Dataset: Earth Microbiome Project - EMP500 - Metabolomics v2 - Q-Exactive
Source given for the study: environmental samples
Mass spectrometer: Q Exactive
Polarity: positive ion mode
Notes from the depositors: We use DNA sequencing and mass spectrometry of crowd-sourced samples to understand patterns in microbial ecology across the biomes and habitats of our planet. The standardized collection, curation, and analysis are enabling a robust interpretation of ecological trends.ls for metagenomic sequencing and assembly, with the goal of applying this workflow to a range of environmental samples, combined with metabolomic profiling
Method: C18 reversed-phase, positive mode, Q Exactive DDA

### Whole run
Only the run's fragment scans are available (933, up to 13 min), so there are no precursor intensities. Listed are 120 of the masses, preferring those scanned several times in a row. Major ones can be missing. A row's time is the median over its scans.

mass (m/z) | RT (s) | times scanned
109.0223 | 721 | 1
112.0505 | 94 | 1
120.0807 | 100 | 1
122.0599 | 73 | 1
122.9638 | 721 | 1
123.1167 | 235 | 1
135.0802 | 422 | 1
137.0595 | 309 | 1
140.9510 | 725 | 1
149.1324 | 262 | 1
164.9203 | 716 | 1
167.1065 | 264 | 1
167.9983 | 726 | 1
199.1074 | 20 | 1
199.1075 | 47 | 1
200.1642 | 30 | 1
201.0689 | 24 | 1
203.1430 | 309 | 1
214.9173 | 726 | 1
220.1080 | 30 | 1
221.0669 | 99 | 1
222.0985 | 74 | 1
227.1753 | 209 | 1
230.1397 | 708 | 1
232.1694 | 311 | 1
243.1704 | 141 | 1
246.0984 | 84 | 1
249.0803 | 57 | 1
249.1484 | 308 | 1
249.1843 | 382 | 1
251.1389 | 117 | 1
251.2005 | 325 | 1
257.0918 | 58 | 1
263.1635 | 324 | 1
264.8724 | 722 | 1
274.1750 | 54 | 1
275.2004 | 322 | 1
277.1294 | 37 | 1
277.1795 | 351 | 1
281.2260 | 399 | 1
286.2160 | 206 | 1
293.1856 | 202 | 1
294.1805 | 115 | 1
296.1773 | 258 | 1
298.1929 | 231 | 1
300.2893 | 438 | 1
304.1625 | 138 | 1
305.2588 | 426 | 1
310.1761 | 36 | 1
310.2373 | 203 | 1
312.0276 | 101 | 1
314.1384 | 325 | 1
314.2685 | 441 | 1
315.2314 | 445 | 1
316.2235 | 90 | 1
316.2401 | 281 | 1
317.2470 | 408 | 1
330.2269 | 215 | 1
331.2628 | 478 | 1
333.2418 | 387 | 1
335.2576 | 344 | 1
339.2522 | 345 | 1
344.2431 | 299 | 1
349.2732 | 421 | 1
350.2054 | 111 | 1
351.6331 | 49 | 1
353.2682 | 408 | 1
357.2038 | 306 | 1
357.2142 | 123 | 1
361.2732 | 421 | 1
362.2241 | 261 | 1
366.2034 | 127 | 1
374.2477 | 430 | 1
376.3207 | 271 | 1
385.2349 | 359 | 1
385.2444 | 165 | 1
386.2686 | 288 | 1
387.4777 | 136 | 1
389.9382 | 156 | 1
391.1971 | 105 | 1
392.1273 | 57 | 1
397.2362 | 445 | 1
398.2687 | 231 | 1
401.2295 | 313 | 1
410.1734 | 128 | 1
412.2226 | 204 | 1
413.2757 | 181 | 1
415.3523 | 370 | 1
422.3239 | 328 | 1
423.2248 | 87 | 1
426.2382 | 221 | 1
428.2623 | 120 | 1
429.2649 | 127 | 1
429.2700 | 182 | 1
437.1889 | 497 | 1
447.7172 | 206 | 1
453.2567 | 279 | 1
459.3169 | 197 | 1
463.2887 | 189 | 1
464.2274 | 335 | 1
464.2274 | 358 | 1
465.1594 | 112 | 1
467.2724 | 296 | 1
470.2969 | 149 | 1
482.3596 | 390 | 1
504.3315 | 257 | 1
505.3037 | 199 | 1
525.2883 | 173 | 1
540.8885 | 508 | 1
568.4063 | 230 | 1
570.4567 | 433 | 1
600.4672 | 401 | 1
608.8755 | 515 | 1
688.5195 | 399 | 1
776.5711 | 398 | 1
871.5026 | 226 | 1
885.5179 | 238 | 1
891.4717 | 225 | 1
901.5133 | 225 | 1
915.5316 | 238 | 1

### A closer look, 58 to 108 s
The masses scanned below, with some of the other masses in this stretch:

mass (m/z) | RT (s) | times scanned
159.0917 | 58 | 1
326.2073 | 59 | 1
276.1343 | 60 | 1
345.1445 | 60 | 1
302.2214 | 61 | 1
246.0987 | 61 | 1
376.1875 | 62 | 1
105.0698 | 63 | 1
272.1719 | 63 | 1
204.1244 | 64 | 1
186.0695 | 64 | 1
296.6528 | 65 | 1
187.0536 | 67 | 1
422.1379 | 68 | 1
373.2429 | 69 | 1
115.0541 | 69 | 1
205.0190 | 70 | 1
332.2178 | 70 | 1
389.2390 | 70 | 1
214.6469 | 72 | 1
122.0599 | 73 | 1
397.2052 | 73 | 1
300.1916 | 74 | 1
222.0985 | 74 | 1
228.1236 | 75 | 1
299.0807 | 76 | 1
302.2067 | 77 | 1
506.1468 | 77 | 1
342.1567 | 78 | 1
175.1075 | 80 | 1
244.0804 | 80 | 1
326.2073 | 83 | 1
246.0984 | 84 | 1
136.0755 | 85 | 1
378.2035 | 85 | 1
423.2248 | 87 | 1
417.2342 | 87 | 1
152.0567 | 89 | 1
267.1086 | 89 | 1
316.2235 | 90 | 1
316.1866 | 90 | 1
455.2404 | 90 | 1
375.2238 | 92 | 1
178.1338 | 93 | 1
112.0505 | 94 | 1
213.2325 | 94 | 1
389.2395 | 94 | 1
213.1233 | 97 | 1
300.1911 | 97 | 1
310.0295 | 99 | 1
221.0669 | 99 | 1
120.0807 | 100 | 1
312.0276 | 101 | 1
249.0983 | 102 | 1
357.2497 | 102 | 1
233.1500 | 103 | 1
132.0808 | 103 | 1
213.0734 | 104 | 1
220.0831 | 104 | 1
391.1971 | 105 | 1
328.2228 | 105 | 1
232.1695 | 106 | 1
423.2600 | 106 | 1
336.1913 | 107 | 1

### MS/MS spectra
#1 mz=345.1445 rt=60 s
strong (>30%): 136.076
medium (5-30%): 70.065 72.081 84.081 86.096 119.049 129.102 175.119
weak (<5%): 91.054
Formula C18H20N2O5, ion [M+H]+. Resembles Tyr-Tyr (NC(Cc1ccc(O)cc1)C(O)=NC(Cc1ccc(O)cc1)C(=O)O) but not peak for peak; possibly an isomer. Class: Organic acids and derivatives > Carboxylic acids and derivatives.
Fragment ions:
  136.076: C8H10NO+
  119.049: C8H7O+
  91.054: C7H7+

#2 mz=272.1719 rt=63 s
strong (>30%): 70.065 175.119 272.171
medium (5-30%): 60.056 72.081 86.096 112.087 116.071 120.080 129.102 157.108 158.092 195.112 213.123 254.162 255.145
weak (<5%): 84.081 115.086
Ion C11H22N5O3+, likely [M+H]+ of C11H21N5O3; structure open. Estimated probability 0.97. Class: Carboxylic acids and derivatives.
Fragment ions:
  272.171: C11H22N5O3+ (precursor)
  255.145: C11H19N4O3+ loss of NH3
  254.162: C11H20N5O2+ loss of H2O
  213.123: C10H17N2O3+ loss of CH5N3
  195.112: C10H15N2O2+ loss of CH7N3O
  175.119: C6H15N4O2+ loss of C5H7NO
  158.092: C6H12N3O2+
  157.108: C6H13N4O+
  129.102: C6H13N2O+
  120.080: C8H10N+
  116.071: C5H10NO2+
  115.086: C5H11N2O+
  112.087: C5H10N3+
  86.096: C5H12N+
  84.081: C5H10N+
  72.081: C4H10N+
  70.065: C4H8N+

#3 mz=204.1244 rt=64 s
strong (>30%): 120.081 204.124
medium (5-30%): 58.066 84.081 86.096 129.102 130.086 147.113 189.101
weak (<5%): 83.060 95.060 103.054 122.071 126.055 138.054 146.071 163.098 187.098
Best ion formula, uncertain: C10H14N5+. Estimated probability 0.89.
Fragment ions:
  204.124: C10H14N5+ (precursor)
  189.101: C9H11N5+•
  187.098: C10H11N4+ loss of NH3
  163.098: C8H11N4+ loss of C2H3N
  146.071: C8H8N3+ loss of C2H6N2
  122.071: C6H8N3+ loss of C4H6N2
  120.081: C8H10N+ loss of C2H4N4
  95.060: C5H7N2+
  84.081: C5H10N+
  83.060: C4H7N2+
  58.066: C3H8N+

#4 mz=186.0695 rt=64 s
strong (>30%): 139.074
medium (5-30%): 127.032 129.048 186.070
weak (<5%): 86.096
Ranked ion formulas (unconfirmed): C7H12N3OS+ 0.87. Assuming C7H12N3OS+: peaks explained: 129.048 C5H9N2S+, 127.032 C5H7N2S+, 86.096 C5H12N+.

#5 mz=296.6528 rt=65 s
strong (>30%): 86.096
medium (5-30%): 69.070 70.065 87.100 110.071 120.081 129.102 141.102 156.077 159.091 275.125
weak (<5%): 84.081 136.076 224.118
By mass alone: 86.096 C5H12N+, 70.065 C4H8N+, 69.070 C5H9+.

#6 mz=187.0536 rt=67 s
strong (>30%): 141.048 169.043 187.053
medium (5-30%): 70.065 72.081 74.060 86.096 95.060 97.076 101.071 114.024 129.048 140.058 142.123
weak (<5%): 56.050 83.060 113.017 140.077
Ion C7H11N2O2S+, likely [M+H]+ of C7H10N2O2S; structure open. Estimated probability 0.95.
Fragment ions:
  187.053: C7H11N2O2S+ (precursor)
  169.043: C7H9N2OS+ loss of H2O
  141.048: C6H9N2S+ loss of CH2O2
  129.048: C5H9N2S+ loss of C2H2O2
  113.017: C4H5N2S+ loss of C3H6O2
  101.071: C4H9N2O+ loss of C3H2OS
  97.076: C5H9N2+ loss of C2H2O2S
  95.060: C5H7N2+ loss of C2H4O2S
  83.060: C4H7N2+
  74.060: C3H8NO+
  72.081: C4H10N+
  70.065: C4H8N+
  56.050: C3H6N+

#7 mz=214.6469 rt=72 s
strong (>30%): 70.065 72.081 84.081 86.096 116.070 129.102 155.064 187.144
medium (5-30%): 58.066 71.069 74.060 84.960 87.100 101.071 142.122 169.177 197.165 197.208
Not annotated.

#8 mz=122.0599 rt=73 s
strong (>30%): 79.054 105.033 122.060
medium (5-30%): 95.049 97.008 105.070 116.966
Composition C7H8NO+; not identified further. Estimated probability 1.00. Class: Benzene and substituted derivatives.
Fragment ions:
  122.060: C7H8NO+ (precursor)
  105.033: C7H5O+ loss of NH3
  95.049: C6H7O+ loss of HCN
  79.054: C6H7+ loss of HNCO

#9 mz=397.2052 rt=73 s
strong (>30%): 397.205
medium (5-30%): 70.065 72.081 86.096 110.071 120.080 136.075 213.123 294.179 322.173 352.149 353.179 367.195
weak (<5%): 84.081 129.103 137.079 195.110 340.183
Ion C16H30N4NaO6+, likely [M+Na]+ of C16H30N4O6; structure open. This ion alone may not settle the call. Estimated probability 0.90.
Fragment ions:
  397.205: C16H30N4NaO6+ (precursor)
  367.195: C15H28N4NaO5+ loss of CH2O
  353.179: C14H26N4NaO5+ loss of C2H4O
  340.183: C14H27N3NaO5+ loss of C2H3NO
  322.173: C14H25N3NaO4+ loss of C2H5NO2
  294.179: C13H25N3NaO3+
  213.123: C10H17N2O3+
  195.110: C8H16N2NaO2+
  137.079: C4H10N4Na+
  136.075: C8H10NO+
  129.103: C6H13N2O+
  120.080: C8H10N+
  110.071: C5H8N3+
  86.096: C5H12N+
  84.081: C5H10N+
  72.081: C4H10N+
  70.065: C4H8N+

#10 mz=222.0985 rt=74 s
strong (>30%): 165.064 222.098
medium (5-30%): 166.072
[M+H]+ of C9H11N5O2; best candidate, uncertain: Isosepiapterin, CCC(=O)C1=Nc2c([nH]c(N)nc2=O)NC1. Estimated probability 0.54. Class: Pteridines and derivatives.
Candidates, with the chance of each:
  Isosepiapterin, CCC(=O)C1=Nc2c([nH]c(N)nc2=O)NC1 as [M+H]+: 54%
  Dihydrobiopterin, CC(O)C(O)C1=Nc2c([nH]c(N)nc2=O)NC1 as [M+H-H2O]+: 3%
  none of these: 43%
Fragment ions:
  222.098: C9H12N5O2+ (precursor)
  166.072: C6H8N5O+ loss of C3H4O
  165.064: C6H7N5O+•

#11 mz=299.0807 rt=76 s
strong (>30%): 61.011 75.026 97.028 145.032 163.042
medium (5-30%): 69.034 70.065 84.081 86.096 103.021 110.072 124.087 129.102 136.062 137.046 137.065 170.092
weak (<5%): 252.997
Tentative: 5'-Methylthioinosine (C11H14N4O4S, [M+H]+), CSCC1OC(n2cnc3c(=O)nc[nH]c32)C(O)C1O, or a close isomer. (Nucleosides, nucleotides, and analogues > 5-deoxyribonucleosides).
Fragment ions:
  163.042: C6H11O3S+
  145.032: C6H9O2S+
  137.046: C5H5N4O+
  103.021: C4H7OS+
  97.028: C5H5O2+
  75.026: C3H7S+
  69.034: C4H5O+
  61.011: C2H5S+

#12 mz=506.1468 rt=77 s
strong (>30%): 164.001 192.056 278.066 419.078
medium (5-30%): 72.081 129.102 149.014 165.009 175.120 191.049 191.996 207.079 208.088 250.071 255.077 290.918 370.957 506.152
By mass alone: 129.102 C6H13N2O+, 72.081 C4H10N+.

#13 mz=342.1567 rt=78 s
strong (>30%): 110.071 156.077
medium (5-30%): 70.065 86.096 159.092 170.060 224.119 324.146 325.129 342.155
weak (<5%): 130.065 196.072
Composition C17H20N5O3+; not identified further. Estimated probability 0.99. Class: Carboxylic acids and derivatives.
Fragment ions:
  342.155: C17H20N5O3+ (precursor)
  325.129: C17H17N4O3+ loss of NH3
  324.146: C17H18N5O2+ loss of H2O
  224.119: C14H14N3+
  196.072: C8H10N3O3+
  170.060: C11H8NO+
  159.092: C10H11N2+
  156.077: C6H10N3O2+
  130.065: C9H8N+
  110.071: C5H8N3+
  86.096: C5H12N+
  70.065: C4H8N+

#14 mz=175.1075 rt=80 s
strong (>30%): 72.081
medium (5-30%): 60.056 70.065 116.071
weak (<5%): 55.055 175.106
Ion C7H15N2O3+, likely [M+H]+ of C7H14N2O3; structure open. Estimated probability 0.98. Class: Carboxylic acids and derivatives.
Candidates for C7H14N2O3 [M+H]+, with the chance of each:
  val-gly, CC(C)C(N)C(=O)NCC(=O)O: 27%
  Gly-Val, CC(C)C(NC(=O)CN)C(=O)O: 14%
  none of these: 59%
Fragment ions:
  175.106: C7H15N2O3+ (precursor)
  116.071: C5H10NO2+ loss of C2H5NO
  72.081: C4H10N+
  70.065: C4H8N+
  55.055: C4H7+

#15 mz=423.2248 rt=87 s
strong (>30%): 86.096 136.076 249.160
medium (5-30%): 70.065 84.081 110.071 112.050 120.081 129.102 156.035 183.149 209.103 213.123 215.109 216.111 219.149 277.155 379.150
Ion C20H31N4O6+, likely [M+H]+ of C20H30N4O6; structure open. Estimated probability 0.94.
Fragment ions:
  277.155: C15H21N2O3+
  249.160: C14H21N2O2+
  219.149: C13H19N2O+
  213.123: C10H17N2O3+
  209.103: C9H13N4O2+
  183.149: C10H19N2O+
  136.076: C8H10NO+
  129.102: C6H13N2O+
  120.081: C8H10N+
  112.050: C4H6N3O+
  110.071: C5H8N3+
  86.096: C5H12N+
  84.081: C5H10N+
  70.065: C4H8N+

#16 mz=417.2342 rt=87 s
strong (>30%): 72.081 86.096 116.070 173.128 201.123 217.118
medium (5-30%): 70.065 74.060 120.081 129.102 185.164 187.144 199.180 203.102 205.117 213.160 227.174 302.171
Ion C18H33N4O7+, likely [M+H]+ of C18H32N4O7; structure open. Estimated probability 0.94. Class: Polypeptides.
Fragment ions:
  302.171: C13H24N3O5+
  227.174: C12H23N2O2+
  217.118: C9H17N2O4+
  213.160: C11H21N2O2+
  205.117: C8H17N2O4+
  203.102: C8H15N2O4+
  201.123: C9H17N2O3+
  199.180: C11H23N2O+
  187.144: C9H19N2O2+
  185.164: C10H21N2O+
  173.128: C8H17N2O2+
  129.102: C6H13N2O+
  120.081: C8H10N+
  116.070: C5H10NO2+
  86.096: C5H12N+
  74.060: C3H8NO+
  72.081: C4H10N+
  70.065: C4H8N+

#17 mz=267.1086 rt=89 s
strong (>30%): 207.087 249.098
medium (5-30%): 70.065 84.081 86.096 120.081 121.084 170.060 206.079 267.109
Best ion formula, uncertain: C11H15N4O4+. Estimated probability 0.60.
Fragment ions:
  267.109: C11H15N4O4+ (precursor)
  249.098: C11H13N4O3+ loss of H2O
  207.087: C9H11N4O2+ loss of C2H4O2
  206.079: C9H10N4O2+•
  120.081: C8H10N+
  86.096: C5H12N+
  84.081: C5H10N+
  70.065: C4H8N+

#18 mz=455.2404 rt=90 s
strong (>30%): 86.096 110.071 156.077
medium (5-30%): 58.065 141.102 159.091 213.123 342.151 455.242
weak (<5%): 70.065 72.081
Ion C23H31N6O4+, likely [M+H]+ of C23H30N6O4; structure open. Estimated probability 0.97. Class: Polypeptides.
Candidates for C23H30N6O4 [M+H]+, with the chance of each:
  CCC(C)C(N)C(=O)NC(Cc1c[nH]c2ccccc12)C(=O)NC(Cc1cnc[nH]1)C(=O)O: 49%
  CC(C)CC(N)C(=O)NC(Cc1c[nH]c2ccccc12)C(=O)NC(Cc1cnc[nH]1)C(=O)O: 10%
  none of these: 41%
Fragment ions:
  455.242: C23H31N6O4+ (precursor)
  213.123: C10H17N2O3+
  159.091: C10H11N2+
  156.077: C6H10N3O2+
  141.102: C7H13N2O+
  110.071: C5H8N3+
  86.096: C5H12N+
  72.081: C4H10N+
  70.065: C4H8N+
  58.065: C3H8N+

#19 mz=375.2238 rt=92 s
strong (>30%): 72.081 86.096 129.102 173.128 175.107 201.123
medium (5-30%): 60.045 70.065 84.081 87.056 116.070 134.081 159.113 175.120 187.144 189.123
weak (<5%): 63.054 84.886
Ion C16H31N4O6+, likely [M+H]+ of C16H30N4O6; structure open. Estimated probability 0.96. Class: Polypeptides.
Fragment ions:
  201.123: C9H17N2O3+
  189.123: C8H17N2O3+
  187.144: C9H19N2O2+
  175.107: C7H15N2O3+
  173.128: C8H17N2O2+
  159.113: C7H15N2O2+
  134.081: C5H12NO3+
  129.102: C6H13N2O+
  116.070: C5H10NO2+
  87.056: C3H7N2O+
  86.096: C5H12N+
  84.081: C5H10N+
  72.081: C4H10N+
  70.065: C4H8N+
  60.045: C2H6NO+

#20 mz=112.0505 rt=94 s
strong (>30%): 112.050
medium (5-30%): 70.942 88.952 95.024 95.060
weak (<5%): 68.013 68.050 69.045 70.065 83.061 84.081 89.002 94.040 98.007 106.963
Ion C4H6N3O+, likely [M+H]+ of C4H5N3O; structure open.

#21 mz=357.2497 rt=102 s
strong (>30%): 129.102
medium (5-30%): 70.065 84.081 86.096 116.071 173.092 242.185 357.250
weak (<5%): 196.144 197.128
[M+H]+ of C17H32N4O4; a weak lead is Lys-Leu-Pro, CC(C)CC(NC(=O)C(N)CCCCN)C(=O)N1CCCC1C(=O)O or something close to it. Estimated probability 0.51. Class: Carboxylic acids and derivatives.
Candidates for C17H32N4O4 [M+H]+, with the chance of each:
  Lys-Leu-Pro, CC(C)CC(NC(=O)C(N)CCCCN)C(=O)N1CCCC1C(=O)O: 14%
  Lys-Ile-Pro, CCC(C)C(NC(=O)C(N)CCCCN)C(=O)N1CCCC1C(=O)O: 14%
  none of these: 72%
Fragment ions:
  357.250: C17H33N4O4+ (precursor)
  242.185: C12H24N3O2+
  197.128: C10H17N2O2+
  196.144: C10H18N3O+
  173.092: C7H13N2O3+
  129.102: C6H13N2O+
  116.071: C5H10NO2+
  86.096: C5H12N+
  84.081: C5H10N+
  70.065: C4H8N+

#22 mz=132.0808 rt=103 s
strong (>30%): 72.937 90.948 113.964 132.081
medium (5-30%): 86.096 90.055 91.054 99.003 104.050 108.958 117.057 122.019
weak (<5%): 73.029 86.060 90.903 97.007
Best ion formula, uncertain: C9H10N+. Much of the strong signal is not assigned to this ion.

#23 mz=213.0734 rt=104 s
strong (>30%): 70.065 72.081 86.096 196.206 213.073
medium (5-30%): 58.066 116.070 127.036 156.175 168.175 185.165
By mass alone: 70.065 C4H8N+, 58.066 C3H8N+.

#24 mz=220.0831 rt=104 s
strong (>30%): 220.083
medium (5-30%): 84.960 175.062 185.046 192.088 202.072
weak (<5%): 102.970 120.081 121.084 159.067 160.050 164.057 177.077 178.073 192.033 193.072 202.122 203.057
[M+H]+ of C9H9N5O2; a weak lead is 2-amino-6-propanoyl-3H-pteridin-4-one, CCC(=O)c1cnc2nc(N)[nH]c(=O)c2n1 or something close to it. Estimated probability 0.68. Class: Pteridines and derivatives.
Candidates for C9H9N5O2 [M+H]+, with the chance of each:
  2-amino-6-propanoyl-3H-pteridin-4-one, CCC(=O)c1cnc2nc(N)[nH]c(=O)c2n1: 45%
  Nc1nc2n[nH]c(CC#CCO)c2c(=O)[nH]1: 7%
  none of these: 48%
Fragment ions:
  220.083: C9H10N5O2+ (precursor)
  203.057: C9H7N4O2+ loss of NH3
  202.072: C9H8N5O+ loss of H2O
  193.072: C8H9N4O2+ loss of HCN
  192.088: C8H10N5O+ loss of CO
  185.046: C9H5N4O+ loss of H2O + NH3
  178.073: C7H8N5O+ loss of C2H2O
  177.077: C8H9N4O+ loss of HNCO
  175.062: C8H7N4O+ loss of CH3NO
  164.057: C6H6N5O+ loss of C3H4O
  160.050: C8H6N3O+ loss of CH4N2O
  159.067: C8H7N4+ loss of CH3NO2

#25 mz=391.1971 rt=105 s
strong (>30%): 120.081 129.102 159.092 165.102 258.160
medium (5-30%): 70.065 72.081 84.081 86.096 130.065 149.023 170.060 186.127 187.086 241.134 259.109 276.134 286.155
[M+H]+ of C19H26N4O5; a weak lead is Phe-Gln-Pro, NC(=O)CCC(NC(=O)C(N)Cc1ccccc1)C(=O)N1CCCC1C(=O)O or something close to it. Estimated probability 0.62. Class: Carboxylic acids and derivatives. A better scan would help confirm this.
Fragment ions:
  286.155: C16H20N3O2+
  276.134: C14H18N3O3+
  258.160: C15H20N3O+
  241.134: C15H17N2O+
  187.086: C11H11N2O+
  186.127: C13H16N+
  170.060: C11H8NO+
  165.102: C9H13N2O+
  159.092: C10H11N2+
  149.023: C8H5O3+
  130.065: C9H8N+
  129.102: C6H13N2O+
  120.081: C8H10N+
  86.096: C5H12N+
  84.081: C5H10N+
  72.081: C4H10N+
  70.065: C4H8N+

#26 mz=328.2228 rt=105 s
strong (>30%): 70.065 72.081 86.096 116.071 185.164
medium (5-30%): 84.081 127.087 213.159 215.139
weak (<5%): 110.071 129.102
Ion C16H30N3O4+, likely [M+H]+ of C16H29N3O4; structure open. Estimated probability 0.98. Class: Carboxylic acids and derivatives.
Candidates for C16H29N3O4 [M+H]+, with the chance of each:
  Ile-Val-Pro, CCC(C)C(N)C(=O)NC(C(=O)N1CCCC1C(=O)O)C(C)C: 10%
  Val-Ile-Pro, CCC(C)C(NC(=O)C(N)C(C)C)C(=O)N1CCCC1C(=O)O: 8%
  Leu-Val-Pro, CC(C)CC(N)C(=O)NC(C(=O)N1CCCC1C(=O)O)C(C)C: 6%
  Val-Leu-Pro, CC(C)CC(NC(=O)C(N)C(C)C)C(=O)N1CCCC1C(=O)O: 4%
  none of these: 72%
Fragment ions:
  215.139: C10H19N2O3+
  213.159: C11H21N2O2+
  185.164: C10H21N2O+
  129.102: C6H13N2O+
  127.087: C6H11N2O+
  116.071: C5H10NO2+
  110.071: C5H8N3+
  86.096: C5H12N+
  84.081: C5H10N+
  72.081: C4H10N+
  70.065: C4H8N+

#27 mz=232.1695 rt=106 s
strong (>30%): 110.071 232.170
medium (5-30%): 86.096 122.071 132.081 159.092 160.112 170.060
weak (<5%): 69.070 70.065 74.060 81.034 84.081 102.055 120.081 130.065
Best ion formula, uncertain: C15H22NO+.

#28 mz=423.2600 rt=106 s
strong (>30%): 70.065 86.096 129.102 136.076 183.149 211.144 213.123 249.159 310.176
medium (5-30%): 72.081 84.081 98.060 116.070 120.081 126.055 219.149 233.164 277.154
Ion C21H35N4O5+, likely [M+H]+ of C21H34N4O5; structure open. Estimated probability 0.96. Class: Polypeptides.
Candidates for C21H34N4O5 [M+H]+, with the chance of each:
  CC(C)CC(N)C(=O)N1CCCC1C(=O)N1CCCC1C(=O)N1CCCC1C(=O)O (in silico): 12%
  CCC(C)C(N)C(=O)N1CCCC1C(=O)N1CCCC1C(=O)N1CCCC1C(=O)O (in silico): 9%
  none of these: 79%
Fragment ions:
  310.176: C15H24N3O4+
  277.154: C15H21N2O3+
  249.159: C14H21N2O2+
  233.164: C14H21N2O+
  219.149: C13H19N2O+
  213.123: C10H17N2O3+
  211.144: C11H19N2O2+
  183.149: C10H19N2O+
  136.076: C8H10NO+
  129.102: C6H13N2O+
  126.055: C6H8NO2+
  120.081: C8H10N+
  116.070: C5H10NO2+
  98.060: C5H8NO+
  86.096: C5H12N+
  84.081: C5H10N+
  72.081: C4H10N+
  70.065: C4H8N+

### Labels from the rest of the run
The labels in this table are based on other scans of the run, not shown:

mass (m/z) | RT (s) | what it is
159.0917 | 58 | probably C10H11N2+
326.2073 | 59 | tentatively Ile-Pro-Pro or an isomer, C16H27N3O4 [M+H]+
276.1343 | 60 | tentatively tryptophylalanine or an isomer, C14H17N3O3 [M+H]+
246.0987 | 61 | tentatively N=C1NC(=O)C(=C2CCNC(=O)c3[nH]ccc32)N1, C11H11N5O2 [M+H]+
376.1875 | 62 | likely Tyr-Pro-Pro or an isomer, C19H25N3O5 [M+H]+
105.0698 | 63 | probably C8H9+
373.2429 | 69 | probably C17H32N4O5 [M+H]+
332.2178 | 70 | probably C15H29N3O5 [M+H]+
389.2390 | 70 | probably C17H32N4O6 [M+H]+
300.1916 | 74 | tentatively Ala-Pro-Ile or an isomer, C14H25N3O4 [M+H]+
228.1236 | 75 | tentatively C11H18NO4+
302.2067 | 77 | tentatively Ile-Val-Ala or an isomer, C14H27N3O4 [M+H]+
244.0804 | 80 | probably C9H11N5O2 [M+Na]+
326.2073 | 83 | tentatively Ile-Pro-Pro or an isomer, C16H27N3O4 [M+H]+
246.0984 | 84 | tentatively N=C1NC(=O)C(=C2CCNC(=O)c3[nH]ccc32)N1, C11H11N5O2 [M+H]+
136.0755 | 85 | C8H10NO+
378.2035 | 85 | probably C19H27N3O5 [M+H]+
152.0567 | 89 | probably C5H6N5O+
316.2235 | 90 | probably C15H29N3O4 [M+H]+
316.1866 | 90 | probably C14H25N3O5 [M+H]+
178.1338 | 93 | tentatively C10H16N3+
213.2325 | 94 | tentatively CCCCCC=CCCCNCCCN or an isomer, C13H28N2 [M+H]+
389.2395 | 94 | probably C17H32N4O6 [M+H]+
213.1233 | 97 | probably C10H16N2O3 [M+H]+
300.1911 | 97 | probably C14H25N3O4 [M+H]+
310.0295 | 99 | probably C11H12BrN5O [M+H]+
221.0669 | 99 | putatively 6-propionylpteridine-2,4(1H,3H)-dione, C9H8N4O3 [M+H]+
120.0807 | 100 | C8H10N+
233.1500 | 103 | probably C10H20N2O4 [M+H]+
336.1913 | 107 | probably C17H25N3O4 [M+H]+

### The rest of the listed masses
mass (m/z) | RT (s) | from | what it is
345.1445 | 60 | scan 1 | tentatively Tyr-Tyr or an isomer, C18H20N2O5 [M+H]+
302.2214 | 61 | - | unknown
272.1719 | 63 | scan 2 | probably C11H21N5O3 [M+H]+
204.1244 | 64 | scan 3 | tentatively C10H14N5+
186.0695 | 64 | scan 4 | unknown
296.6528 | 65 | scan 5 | unknown
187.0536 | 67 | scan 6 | probably C7H10N2O2S [M+H]+
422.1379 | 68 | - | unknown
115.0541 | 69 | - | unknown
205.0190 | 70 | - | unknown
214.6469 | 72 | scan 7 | unknown
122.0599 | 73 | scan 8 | C7H8NO+
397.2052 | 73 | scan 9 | probably C16H30N4O6 [M+Na]+
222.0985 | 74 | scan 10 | tentatively Isosepiapterin, C9H11N5O2 [M+H]+
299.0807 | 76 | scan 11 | tentatively 5'-Methylthioinosine or an isomer, C11H14N4O4S [M+H]+
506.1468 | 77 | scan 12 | unknown
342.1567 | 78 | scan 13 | C17H20N5O3+
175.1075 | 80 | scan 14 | probably C7H14N2O3 [M+H]+
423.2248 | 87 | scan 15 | probably C20H30N4O6 [M+H]+
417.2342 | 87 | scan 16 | probably C18H32N4O7 [M+H]+
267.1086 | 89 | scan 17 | tentatively C11H15N4O4+
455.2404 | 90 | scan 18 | probably C23H30N6O4 [M+H]+
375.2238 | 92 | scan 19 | probably C16H30N4O6 [M+H]+
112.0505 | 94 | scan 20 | probably C4H5N3O [M+H]+
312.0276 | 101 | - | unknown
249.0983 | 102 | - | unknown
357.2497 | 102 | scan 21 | tentatively Lys-Leu-Pro or an isomer, C17H32N4O4 [M+H]+
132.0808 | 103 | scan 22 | tentatively C9H10N+ (the spectrum may be mixed)
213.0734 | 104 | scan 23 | unknown
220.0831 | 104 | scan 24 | tentatively 2-amino-6-propanoyl-3H-pteridin-4-one or an isomer, C9H9N5O2 [M+H]+
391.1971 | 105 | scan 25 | tentatively Phe-Gln-Pro or an isomer, C19H26N4O5 [M+H]+
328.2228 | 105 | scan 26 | probably C16H29N3O4 [M+H]+
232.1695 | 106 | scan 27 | tentatively C15H22NO+
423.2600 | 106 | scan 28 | probably C21H34N4O5 [M+H]+